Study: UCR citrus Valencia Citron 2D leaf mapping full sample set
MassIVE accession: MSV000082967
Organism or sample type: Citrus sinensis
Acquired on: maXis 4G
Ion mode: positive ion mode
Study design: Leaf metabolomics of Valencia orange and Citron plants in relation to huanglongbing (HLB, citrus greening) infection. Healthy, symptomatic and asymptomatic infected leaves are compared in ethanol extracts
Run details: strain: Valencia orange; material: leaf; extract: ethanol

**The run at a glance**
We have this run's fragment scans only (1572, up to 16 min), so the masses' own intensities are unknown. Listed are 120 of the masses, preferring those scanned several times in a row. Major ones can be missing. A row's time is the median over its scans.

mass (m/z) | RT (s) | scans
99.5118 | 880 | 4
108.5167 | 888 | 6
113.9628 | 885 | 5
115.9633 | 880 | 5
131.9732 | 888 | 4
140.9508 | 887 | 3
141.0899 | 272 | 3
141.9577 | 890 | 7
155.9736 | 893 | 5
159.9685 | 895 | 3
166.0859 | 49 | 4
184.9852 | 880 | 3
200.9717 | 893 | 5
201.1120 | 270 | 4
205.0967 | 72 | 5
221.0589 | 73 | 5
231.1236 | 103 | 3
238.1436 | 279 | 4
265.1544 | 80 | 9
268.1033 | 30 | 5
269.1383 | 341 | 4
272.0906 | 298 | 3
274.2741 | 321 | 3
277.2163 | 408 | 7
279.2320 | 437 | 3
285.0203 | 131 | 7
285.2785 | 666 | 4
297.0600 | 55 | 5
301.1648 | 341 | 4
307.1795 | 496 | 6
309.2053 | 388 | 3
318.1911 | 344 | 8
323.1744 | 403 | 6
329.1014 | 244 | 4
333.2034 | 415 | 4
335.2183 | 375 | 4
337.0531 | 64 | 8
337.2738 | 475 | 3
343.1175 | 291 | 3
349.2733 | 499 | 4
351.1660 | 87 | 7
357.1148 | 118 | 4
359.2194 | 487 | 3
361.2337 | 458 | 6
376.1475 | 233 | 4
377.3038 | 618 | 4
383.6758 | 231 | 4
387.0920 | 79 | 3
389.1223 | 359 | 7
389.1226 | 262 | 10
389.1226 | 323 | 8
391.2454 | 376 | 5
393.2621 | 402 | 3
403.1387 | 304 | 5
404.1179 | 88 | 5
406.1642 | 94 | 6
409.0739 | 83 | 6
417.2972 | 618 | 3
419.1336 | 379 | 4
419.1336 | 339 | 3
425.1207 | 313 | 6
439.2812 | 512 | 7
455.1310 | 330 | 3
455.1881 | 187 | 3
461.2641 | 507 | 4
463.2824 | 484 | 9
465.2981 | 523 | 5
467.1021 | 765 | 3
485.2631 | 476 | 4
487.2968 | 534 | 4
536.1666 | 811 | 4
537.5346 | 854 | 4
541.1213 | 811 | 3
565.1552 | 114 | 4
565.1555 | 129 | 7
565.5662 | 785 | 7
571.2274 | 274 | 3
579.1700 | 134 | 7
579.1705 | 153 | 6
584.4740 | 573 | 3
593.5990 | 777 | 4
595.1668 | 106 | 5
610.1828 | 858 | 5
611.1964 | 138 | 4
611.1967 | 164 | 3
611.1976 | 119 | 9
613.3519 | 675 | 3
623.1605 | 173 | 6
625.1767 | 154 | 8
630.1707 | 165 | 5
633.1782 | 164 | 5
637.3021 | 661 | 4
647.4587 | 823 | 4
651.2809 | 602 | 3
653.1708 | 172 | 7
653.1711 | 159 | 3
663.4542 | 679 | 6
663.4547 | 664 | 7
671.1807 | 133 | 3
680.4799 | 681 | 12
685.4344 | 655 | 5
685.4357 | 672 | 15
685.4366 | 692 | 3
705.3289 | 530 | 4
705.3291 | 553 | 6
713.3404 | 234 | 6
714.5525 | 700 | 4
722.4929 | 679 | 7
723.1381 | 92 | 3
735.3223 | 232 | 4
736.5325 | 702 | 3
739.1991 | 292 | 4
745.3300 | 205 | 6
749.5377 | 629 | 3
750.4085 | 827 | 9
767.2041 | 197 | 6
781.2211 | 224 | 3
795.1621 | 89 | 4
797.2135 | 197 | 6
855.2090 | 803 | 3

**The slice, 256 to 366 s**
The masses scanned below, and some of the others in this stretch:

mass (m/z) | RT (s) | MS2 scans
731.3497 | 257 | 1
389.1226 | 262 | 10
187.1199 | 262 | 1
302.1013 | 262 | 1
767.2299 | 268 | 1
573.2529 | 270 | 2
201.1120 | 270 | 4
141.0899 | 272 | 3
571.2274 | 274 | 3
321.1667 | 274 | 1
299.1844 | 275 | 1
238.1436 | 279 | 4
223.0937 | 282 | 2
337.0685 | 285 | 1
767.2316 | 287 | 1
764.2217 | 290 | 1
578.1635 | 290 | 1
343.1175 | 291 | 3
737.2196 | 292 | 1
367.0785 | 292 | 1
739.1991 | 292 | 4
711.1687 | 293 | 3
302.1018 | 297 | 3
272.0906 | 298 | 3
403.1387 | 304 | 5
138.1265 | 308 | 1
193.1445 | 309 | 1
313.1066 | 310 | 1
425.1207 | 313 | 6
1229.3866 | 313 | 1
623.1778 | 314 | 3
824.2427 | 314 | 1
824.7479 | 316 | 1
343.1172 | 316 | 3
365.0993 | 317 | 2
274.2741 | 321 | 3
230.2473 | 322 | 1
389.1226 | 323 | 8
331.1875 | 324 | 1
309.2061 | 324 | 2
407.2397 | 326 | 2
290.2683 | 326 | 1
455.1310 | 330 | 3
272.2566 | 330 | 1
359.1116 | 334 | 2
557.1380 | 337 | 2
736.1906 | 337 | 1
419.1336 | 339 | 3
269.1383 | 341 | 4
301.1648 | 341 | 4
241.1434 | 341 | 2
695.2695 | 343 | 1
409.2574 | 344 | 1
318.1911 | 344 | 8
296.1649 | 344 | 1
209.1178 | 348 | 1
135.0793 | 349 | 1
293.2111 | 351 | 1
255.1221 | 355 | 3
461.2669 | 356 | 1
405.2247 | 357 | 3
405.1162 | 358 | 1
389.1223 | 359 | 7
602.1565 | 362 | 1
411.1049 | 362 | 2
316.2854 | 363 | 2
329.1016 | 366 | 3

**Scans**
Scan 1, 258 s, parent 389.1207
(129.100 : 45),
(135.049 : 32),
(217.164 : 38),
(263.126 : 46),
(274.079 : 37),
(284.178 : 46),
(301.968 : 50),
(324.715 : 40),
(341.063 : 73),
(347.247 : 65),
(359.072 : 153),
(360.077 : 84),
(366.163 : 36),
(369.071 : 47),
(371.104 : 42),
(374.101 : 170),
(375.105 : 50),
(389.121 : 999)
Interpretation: Ion formula C20H21O8+; adduct and structure open. A better scan would help confirm this.

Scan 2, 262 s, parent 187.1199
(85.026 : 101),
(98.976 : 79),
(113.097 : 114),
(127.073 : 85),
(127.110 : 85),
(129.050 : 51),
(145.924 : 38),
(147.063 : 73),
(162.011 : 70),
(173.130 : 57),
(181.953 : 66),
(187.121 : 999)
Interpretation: Best ion formula, uncertain: C10H16N2Na+. Another ion of the same compound would help confirm this.

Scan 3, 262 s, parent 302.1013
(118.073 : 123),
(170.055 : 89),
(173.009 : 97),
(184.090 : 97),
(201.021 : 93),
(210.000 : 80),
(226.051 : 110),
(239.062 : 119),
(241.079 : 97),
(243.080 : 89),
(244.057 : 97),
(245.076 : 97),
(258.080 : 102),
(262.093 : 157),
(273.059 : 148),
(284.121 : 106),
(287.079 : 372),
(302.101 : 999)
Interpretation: Ion formula C16H16NO5+; adduct and structure open. A better scan would help confirm this.

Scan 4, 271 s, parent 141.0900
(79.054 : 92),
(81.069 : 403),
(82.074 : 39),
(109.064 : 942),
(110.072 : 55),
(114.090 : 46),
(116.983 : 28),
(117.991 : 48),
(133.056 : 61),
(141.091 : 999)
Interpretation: Ion formula C8H13O2+; adduct and structure open.
Peak formulas, by exact mass:
141.091 precursor
109.064 C7H9O+ (CH4O lost)
81.069 C6H9+ (C2H4O2 lost)
79.054 C6H7+ (C2H6O2 lost)
Structure candidates for C8H12O2 [M+H]+, most likely first:
2-methoxy-3-methylcyclohex-2-en-1-one, COC1=C(C)CCCC1=O (0.09)
2-methoxy-5-methylcyclohexa-1,5-dien-1-ol, COC1=C(O)C=C(C)CC1 (0.07)
3-methoxy-5,5-dimethylcyclopent-2-en-1-one, COC1=CC(=O)C(C)(C)C1 (0.03)
other (0.81)

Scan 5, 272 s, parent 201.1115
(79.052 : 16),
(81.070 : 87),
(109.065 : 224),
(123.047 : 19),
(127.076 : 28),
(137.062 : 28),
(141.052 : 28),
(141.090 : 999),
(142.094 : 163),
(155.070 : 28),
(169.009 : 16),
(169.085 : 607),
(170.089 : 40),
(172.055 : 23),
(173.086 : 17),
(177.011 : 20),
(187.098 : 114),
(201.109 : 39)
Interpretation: Likely formula C10H16O4 ([M+H]+, ion C10H17O4+).
Peak formulas, by exact mass:
201.109 precursor
169.085 C9H13O3+ (CH4O lost)
141.090 C8H13O2+ (C2H4O2 lost)
109.065 C7H9O+ (C3H8O3 lost)
81.070 C6H9+
Structure candidates for C10H16O4 [M+H]+, most likely first:
dimethyl cyclohexanedicarboxylate, COC(=O)C1CCC(C(=O)OC)CC1 (0.21)
dimethyl cyclohexane-1,1-dicarboxylate, COC(=O)C1(C(=O)OC)CCCCC1 (0.08)
dimethyl (1R,2R)-cyclohexane-1,2-dicarboxylate, COC(=O)C1CCCCC1C(=O)OC (0.04)
dimethyl 3-methylcyclopentane-1,1-dicarboxylate, COC(=O)C1(C(=O)OC)CCC(C)C1 (0.04)
other (0.63)

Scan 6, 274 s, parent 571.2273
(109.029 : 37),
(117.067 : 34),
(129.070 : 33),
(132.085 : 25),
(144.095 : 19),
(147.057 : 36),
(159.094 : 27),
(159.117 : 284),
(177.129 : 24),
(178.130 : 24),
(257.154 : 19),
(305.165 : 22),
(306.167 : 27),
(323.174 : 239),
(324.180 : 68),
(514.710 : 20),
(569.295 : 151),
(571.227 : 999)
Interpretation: Small ions: 159.117 C12H15+, 129.070 C10H9+, 109.029 C6H5O2+.

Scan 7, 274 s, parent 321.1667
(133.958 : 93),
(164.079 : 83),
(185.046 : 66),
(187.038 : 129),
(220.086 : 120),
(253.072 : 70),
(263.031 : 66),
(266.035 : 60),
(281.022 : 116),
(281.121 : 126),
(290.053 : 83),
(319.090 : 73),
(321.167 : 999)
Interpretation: Best ion formula, uncertain: C16H26NaO5+. Another ion of the same compound would help confirm this.

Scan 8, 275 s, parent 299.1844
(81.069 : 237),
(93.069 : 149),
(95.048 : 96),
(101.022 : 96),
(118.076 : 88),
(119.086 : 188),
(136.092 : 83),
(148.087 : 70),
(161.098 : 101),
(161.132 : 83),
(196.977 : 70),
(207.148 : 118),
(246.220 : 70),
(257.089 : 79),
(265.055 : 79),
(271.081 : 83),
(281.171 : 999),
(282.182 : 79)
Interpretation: [M+H]+ of C16H26O5; best candidate, uncertain: Artemether, COC1OC2OC3(C)CCC4C(C)CCC(C1C)C24OO3.
Peak formulas, by exact mass:
281.171 C16H25O4+ (H2O lost)
161.132 C12H17+
119.086 C9H11+
101.022 C4H5O3+
95.048 C6H7O+
93.069 C7H9+
81.069 C6H9+
Structure candidates for C16H26O5 [M+H]+, most likely first:
Artemether, COC1OC2OC3(C)CCC4C(C)CCC(C1C)C24OO3 (0.58)
other (0.42)

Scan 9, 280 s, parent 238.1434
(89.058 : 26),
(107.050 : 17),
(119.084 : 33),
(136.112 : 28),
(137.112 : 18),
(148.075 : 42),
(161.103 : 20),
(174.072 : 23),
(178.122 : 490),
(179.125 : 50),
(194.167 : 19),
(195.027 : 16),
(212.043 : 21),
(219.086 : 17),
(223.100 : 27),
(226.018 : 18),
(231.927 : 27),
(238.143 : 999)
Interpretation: Best ion formula, uncertain: C13H20NO3+.
Peak formulas, by exact mass:
238.143 precursor
178.122 C11H16NO+ (C2H4O2 lost)
148.075 C9H10NO+ (C4H10O2 lost)
136.112 C9H14N+
119.084 C9H11+

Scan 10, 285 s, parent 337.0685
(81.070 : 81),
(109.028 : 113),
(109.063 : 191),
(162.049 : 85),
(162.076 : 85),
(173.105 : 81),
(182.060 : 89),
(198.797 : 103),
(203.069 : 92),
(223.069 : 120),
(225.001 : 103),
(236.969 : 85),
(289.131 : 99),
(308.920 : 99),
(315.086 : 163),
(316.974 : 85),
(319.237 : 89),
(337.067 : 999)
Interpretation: Ion formula C17H14NaO6+; adduct and structure open. Another ion of the same compound would help confirm this.

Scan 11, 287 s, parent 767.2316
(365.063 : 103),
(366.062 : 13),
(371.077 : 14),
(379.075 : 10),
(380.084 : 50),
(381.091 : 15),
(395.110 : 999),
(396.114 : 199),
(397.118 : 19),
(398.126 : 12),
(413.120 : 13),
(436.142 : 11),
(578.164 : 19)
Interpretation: Ion formula C40H40NaO14+; adduct and structure open. Class: Flavonoids.

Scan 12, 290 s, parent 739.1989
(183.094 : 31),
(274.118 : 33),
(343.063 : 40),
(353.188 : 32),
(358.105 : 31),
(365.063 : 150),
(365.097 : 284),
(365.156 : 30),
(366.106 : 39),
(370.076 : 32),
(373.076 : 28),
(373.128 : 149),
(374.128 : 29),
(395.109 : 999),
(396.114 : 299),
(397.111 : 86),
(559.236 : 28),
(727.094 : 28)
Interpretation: Ranked ion formulas (unconfirmed): C38H36NaO14+ 0.08.

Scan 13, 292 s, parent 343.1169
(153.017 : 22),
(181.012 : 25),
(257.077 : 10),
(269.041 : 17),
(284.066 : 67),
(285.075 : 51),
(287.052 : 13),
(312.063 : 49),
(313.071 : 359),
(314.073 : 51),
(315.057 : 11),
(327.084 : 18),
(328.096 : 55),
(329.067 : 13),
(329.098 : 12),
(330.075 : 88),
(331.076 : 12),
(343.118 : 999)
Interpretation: Tentative: 6-Demethoxytangeretin (C19H18O6, [M+H]+), COc1ccc(-c2cc(=O)c3c(OC)cc(OC)c(OC)c3o2)cc1, or a close isomer.
Peak formulas, by exact mass:
343.118 precursor
327.084 C18H15O6+ (CH4 lost)
313.071 C17H13O6+ (C2H6 lost)
285.075 C16H13O5+ (C3H6O lost)
181.012 C8H5O5+
153.017 C7H5O4+

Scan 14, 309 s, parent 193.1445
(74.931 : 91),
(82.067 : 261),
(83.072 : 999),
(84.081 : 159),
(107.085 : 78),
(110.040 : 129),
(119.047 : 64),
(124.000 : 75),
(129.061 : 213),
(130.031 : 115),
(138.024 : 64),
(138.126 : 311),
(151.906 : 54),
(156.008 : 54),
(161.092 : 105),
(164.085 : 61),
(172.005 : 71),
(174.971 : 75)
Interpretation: Ranked ion formulas (unconfirmed): C10H17N4+ 0.11. Small ions: 84.081 C5H10N+.

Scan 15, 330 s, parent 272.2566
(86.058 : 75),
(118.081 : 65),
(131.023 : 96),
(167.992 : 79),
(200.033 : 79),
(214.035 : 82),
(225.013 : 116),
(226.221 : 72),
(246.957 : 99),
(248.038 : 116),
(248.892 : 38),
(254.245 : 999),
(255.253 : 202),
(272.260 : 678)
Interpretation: Likely formula C16H33NO2 ([M+H]+, ion C16H34NO2+). A better scan would help confirm this.
Peak formulas, by exact mass:
272.260 precursor
254.245 C16H32NO+ (H2O lost)

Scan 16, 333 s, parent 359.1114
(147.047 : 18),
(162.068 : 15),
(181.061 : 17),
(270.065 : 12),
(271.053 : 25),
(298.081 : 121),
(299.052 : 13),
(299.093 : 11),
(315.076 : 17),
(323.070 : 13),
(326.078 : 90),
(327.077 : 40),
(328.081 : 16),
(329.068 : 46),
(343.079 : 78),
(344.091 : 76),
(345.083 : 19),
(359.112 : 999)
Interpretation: Likely formula C19H18O7 ([M+H]+, ion C19H19O7+). Class: Flavonoids.
Peak formulas, by exact mass:
359.112 precursor
343.079 C18H15O7+ (CH4 lost)
299.052 C16H11O6+ (C3H8O lost)
Structure candidates for C19H18O7 [M+H]+, most likely first:
COc1cc(OC)c2c(=O)c(O)c(-c3ccc(OC)c(OC)c3)oc2c1 (0.13)
4'-Hydroxy-3,7,3',5'-tetramethoxyflavone, COc1ccc2c(=O)c(OC)c(-c3cc(OC)c(O)c(OC)c3)oc2c1 (0.04)
other (0.83)

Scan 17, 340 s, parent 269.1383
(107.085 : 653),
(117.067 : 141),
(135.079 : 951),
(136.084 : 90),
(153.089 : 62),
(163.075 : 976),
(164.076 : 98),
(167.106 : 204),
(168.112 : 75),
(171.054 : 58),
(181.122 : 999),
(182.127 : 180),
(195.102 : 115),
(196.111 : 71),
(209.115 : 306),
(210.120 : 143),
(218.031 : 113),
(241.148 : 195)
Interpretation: Ion formula C14H21O5+; adduct and structure open.
Peak formulas, by exact mass:
209.115 C12H17O3+ (C2H4O2 lost)
195.102 C11H15O3+ (C3H6O2 lost)
181.122 C11H17O2+ (C3H4O3 lost)
167.106 C10H15O2+
163.075 C10H11O2+
135.079 C9H11O+
107.085 C8H11+

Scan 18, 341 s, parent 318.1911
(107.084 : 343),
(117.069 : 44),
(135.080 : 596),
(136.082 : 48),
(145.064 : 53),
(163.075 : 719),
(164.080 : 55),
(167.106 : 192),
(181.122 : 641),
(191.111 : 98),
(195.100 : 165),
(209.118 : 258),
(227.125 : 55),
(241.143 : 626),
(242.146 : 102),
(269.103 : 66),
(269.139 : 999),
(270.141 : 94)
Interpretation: Likely formula C15H24O6 ([M+NH4]+, ion C15H28NO6+).
Peak formulas, by exact mass:
269.139 C14H21O5+
241.143 C13H21O4+ (C2H7NO2 lost)
209.118 C12H17O3+
181.122 C11H17O2+
167.106 C10H15O2+
163.075 C10H11O2+
145.064 C10H9O+
135.080 C9H11O+
117.069 C9H9+
107.084 C8H11+

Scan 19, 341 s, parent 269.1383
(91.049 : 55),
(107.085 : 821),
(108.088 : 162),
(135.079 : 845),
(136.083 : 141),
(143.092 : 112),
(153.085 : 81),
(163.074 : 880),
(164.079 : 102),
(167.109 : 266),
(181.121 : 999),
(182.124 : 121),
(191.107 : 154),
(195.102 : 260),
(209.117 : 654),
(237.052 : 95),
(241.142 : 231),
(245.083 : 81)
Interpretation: Ion formula C14H21O5+; adduct and structure open.
Peak formulas, by exact mass:
241.142 C13H21O4+ (CO lost)
209.117 C12H17O3+ (C2H4O2 lost)
195.102 C11H15O3+ (C3H6O2 lost)
191.107 C12H15O2+ (C2H6O3 lost)
181.121 C11H17O2+ (C3H4O3 lost)
163.074 C10H11O2+
135.079 C9H11O+
107.085 C8H11+

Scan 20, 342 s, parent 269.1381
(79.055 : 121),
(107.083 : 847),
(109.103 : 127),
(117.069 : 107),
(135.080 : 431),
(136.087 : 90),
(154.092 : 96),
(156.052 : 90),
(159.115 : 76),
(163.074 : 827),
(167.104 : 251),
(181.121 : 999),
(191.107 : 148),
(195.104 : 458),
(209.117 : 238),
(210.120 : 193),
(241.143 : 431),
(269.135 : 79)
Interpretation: Ion formula C14H21O5+; adduct and structure open.
Peak formulas, by exact mass:
269.135 precursor
241.143 C13H21O4+ (CO lost)
209.117 C12H17O3+ (C2H4O2 lost)
191.107 C12H15O2+ (C2H6O3 lost)
181.121 C11H17O2+ (C3H4O3 lost)
163.074 C10H11O2+
159.115 C12H15+
135.080 C9H11O+
117.069 C9H9+
79.055 C6H7+

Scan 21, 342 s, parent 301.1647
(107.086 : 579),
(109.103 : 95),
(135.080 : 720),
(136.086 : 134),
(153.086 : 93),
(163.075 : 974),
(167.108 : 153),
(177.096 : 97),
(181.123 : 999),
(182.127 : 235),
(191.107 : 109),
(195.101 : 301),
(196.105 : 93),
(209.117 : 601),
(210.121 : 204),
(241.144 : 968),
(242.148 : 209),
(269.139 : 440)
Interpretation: Appears at about the same time as scan 18, and the two masses fit one molecule, C15H24O6, as [M+NH4]+ there and [M+H]+ here. So this ion is probably C15H25O6+.
Peak formulas, by exact mass:
269.139 C14H21O5+ (CH4O lost)
241.144 C13H21O4+ (C2H4O2 lost)
209.117 C12H17O3+ (C3H8O3 lost)
195.101 C11H15O3+
191.107 C12H15O2+
181.123 C11H17O2+
163.075 C10H11O2+
135.080 C9H11O+
107.086 C8H11+

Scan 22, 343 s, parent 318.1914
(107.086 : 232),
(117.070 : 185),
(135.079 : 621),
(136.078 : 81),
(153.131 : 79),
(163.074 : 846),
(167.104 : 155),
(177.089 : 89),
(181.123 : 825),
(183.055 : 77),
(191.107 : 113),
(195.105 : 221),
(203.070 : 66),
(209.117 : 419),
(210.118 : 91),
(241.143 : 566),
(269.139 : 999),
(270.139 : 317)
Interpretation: Likely formula C15H24O6 ([M+NH4]+, ion C15H28NO6+).
Peak formulas, by exact mass:
269.139 C14H21O5+
241.143 C13H21O4+ (C2H7NO2 lost)
209.117 C12H17O3+
191.107 C12H15O2+
181.123 C11H17O2+
163.074 C10H11O2+
135.079 C9H11O+
117.070 C9H9+
107.086 C8H11+

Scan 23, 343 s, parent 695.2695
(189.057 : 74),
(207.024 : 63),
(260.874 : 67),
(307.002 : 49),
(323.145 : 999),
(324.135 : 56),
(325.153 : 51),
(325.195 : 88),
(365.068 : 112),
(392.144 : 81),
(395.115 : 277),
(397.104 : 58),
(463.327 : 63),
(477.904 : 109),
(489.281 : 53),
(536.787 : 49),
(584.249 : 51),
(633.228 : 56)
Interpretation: Ranked ion formulas (unconfirmed): C25H47N2O20+ 0.08.

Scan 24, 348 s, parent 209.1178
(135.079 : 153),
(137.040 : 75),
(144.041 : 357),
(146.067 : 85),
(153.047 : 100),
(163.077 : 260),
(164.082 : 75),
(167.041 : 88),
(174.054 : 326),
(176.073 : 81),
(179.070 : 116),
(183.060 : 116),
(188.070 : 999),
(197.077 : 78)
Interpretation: Best ion formula, uncertain: C12H17O3+. Possibly formed in the source. Some main peaks are unassigned, so the spectrum may be mixed.

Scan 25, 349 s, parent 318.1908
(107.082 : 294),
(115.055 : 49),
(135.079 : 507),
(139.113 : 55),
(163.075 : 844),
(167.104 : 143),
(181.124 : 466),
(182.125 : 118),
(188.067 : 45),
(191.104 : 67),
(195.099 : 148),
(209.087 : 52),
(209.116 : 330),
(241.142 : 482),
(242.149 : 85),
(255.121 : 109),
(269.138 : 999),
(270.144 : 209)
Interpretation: Likely formula C15H24O6 ([M+NH4]+, ion C15H28NO6+).
Peak formulas, by exact mass:
269.138 C14H21O5+
255.121 C13H19O5+
241.142 C13H21O4+ (C2H7NO2 lost)
209.116 C12H17O3+
163.075 C10H11O2+
135.079 C9H11O+

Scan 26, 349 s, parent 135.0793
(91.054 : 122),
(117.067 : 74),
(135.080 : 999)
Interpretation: Best ion formula, uncertain: C9H11O+. Possibly formed in the source.
Peak formulas, by exact mass:
135.080 precursor
91.054 C7H7+ (C2H4O lost)

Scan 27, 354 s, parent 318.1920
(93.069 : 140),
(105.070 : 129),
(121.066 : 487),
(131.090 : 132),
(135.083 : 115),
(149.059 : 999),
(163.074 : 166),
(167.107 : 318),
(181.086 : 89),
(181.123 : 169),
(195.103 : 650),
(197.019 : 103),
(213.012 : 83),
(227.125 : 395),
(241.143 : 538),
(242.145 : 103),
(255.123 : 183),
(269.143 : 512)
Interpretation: Likely formula C15H24O6 ([M+NH4]+, ion C15H28NO6+).
Peak formulas, by exact mass:
255.123 C13H19O5+
241.143 C13H21O4+ (C2H7NO2 lost)
227.125 C12H19O4+ (C3H9NO2 lost)
181.123 C11H17O2+
167.107 C10H15O2+
163.074 C10H11O2+
149.059 C9H9O2+
121.066 C8H9O+
105.070 C8H9+
93.069 C7H9+

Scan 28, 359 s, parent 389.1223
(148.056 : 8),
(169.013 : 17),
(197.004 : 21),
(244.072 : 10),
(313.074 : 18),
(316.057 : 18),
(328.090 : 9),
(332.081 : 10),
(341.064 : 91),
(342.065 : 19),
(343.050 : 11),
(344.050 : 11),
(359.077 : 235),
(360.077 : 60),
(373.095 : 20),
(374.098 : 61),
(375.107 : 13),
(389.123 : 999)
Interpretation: 5-Demethylnobiletin, COc1ccc(-c2cc(=O)c3c(O)c(OC)c(OC)c(OC)c3o2)cc1OC or a close isomer (C20H20O8, [M+H]+). Class: Flavonoids.
Peak formulas, by exact mass:
389.123 precursor
375.107 C19H19O8+ (CH2 lost)
359.077 C18H15O8+ (C2H6 lost)
341.064 C18H13O7+
169.013 C7H5O5+
Structure candidates for C20H20O8 [M+H]+, most likely first:
5-Demethylnobiletin, COc1ccc(-c2cc(=O)c3c(O)c(OC)c(OC)c(OC)c3o2)cc1OC (0.48)
UNII-8YB4C23QVN, COc1ccc(-c2cc(=O)c3c(OC)c(OC)c(O)c(OC)c3o2)cc1OC (0.07)
other (0.45)

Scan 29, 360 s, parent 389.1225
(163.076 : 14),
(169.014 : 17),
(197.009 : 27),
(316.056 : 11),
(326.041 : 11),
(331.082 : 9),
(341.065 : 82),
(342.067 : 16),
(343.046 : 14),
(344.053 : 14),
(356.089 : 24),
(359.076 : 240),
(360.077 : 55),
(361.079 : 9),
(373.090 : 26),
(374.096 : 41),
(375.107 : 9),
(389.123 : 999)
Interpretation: [M+H]+, C20H20O8, COc1ccc(-c2cc(=O)c3c(O)c(OC)c(OC)c(OC)c3o2)cc1OC, 5-Demethylnobiletin [level 2].
Peak formulas, by exact mass:
389.123 precursor
373.090 C19H17O8+ (CH4 lost)
359.076 C18H15O8+ (C2H6 lost)
341.065 C18H13O7+
331.082 C17H15O7+ (C3H6O lost)
163.076 C10H11O2+

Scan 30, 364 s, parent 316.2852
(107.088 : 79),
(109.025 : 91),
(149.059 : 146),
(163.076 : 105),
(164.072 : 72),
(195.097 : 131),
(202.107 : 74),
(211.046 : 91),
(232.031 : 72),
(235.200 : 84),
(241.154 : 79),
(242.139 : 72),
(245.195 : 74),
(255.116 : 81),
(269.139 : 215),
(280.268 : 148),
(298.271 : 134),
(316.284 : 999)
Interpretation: Best ion formula, uncertain: C18H38NO3+.

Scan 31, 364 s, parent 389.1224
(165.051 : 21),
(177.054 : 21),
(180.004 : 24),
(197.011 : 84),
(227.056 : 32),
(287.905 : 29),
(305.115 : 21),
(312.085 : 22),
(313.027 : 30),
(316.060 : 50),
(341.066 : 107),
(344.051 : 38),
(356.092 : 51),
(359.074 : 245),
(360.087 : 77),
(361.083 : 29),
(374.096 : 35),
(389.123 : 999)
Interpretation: Likely formula C20H20O8 ([M+H]+, ion C20H21O8+).
Peak formulas, by exact mass:
389.123 precursor
359.074 C18H15O8+ (C2H6 lost)
341.066 C18H13O7+
227.056 C10H11O6+
177.054 C10H9O3+

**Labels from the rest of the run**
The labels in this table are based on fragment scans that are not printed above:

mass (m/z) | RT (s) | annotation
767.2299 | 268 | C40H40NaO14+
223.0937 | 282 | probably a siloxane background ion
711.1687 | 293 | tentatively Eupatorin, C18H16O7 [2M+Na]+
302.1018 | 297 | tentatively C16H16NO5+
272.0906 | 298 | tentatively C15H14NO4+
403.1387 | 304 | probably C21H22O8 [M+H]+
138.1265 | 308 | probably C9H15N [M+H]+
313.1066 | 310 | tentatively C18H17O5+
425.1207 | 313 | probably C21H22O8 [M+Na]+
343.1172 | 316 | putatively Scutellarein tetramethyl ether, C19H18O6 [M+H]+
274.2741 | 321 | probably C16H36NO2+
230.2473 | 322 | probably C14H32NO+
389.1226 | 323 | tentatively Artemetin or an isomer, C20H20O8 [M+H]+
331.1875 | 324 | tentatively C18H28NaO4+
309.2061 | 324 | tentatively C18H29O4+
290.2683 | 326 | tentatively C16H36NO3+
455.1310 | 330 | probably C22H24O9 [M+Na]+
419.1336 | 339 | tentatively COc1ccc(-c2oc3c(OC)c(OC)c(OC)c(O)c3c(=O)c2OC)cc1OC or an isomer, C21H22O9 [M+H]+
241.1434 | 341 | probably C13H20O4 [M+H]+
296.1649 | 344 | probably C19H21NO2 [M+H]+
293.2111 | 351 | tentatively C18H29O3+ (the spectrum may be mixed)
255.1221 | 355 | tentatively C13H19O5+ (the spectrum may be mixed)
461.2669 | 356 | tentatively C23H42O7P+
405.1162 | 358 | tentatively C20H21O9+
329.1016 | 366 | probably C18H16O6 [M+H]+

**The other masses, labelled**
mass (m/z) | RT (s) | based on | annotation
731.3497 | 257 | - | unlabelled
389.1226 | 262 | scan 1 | probably C20H21O8+
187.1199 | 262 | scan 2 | tentatively C10H16N2Na+
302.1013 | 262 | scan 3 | probably C16H16NO5+
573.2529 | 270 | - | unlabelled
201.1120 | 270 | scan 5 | probably C10H16O4 [M+H]+
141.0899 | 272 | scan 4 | C8H13O2+
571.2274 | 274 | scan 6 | unlabelled
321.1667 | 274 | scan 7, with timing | probably [M+Na]+ of the molecule that gives 299.1844 (tentatively Artemether)
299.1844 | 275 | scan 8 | tentatively Artemether, C16H26O5 [M+H]+
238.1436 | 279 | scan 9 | tentatively C13H20NO3+
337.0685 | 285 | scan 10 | probably C17H14NaO6+
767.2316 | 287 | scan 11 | C40H40NaO14+
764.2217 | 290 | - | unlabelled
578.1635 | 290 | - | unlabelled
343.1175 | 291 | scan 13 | tentatively 6-Demethoxytangeretin or an isomer, C19H18O6 [M+H]+
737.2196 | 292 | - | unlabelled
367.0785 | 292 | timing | probably [M+Na]+ of the molecule that gives 711.1687 (tentatively Eupatorin)
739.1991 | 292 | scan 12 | unlabelled
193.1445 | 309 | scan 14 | unlabelled
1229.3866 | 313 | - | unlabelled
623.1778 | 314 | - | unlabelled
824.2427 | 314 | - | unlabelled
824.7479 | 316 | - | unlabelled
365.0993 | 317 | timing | probably [M+Na]+ of the molecule that gives 343.1172 (putatively Scutellarein tetramethyl ether)
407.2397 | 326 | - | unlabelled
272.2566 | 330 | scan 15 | probably C16H33NO2 [M+H]+
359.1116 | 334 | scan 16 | probably C19H18O7 [M+H]+
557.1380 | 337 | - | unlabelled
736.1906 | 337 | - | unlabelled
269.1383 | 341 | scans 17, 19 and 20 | C14H21O5+
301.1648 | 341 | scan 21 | probably C15H24O6 [M+H]+
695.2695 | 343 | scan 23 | unlabelled
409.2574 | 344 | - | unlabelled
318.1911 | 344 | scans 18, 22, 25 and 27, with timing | probably [M+NH4]+ of the molecule that gives 301.1648 (C15H24O6)
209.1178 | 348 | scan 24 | tentatively C12H17O3+ (the spectrum may be mixed)
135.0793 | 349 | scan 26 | tentatively C9H11O+
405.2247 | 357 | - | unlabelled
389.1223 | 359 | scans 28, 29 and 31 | 5-Demethylnobiletin or an isomer, C20H20O8 [M+H]+
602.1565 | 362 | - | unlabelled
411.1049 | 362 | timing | probably [M+Na]+ of the molecule that gives 389.1223 (5-Demethylnobiletin or an isomer)
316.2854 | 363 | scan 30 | tentatively C18H38NO3+

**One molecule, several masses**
- At 275 s, 2 masses probably come from one molecule, tentatively Artemether (C16H26O5): 299.1844 [M+H]+ and 321.1667 [M+Na]+.
- At 293 s, 2 masses probably come from one molecule, tentatively Eupatorin (C18H16O7): 711.1687 [2M+Na]+ and 367.0785 [M+Na]+.
- At 316 s, 2 masses probably come from one molecule, putatively Scutellarein tetramethyl ether (C19H18O6): 343.1172 [M+H]+ and 365.0993 [M+Na]+.
- At 341 s, 2 masses probably come from one molecule, C15H24O6: 301.1648 [M+H]+ and 318.1911 [M+NH4]+.
- At 359 s, 2 masses probably come from one molecule, 5-Demethylnobiletin or an isomer (C20H20O8): 389.1223 [M+H]+ and 411.1049 [M+Na]+.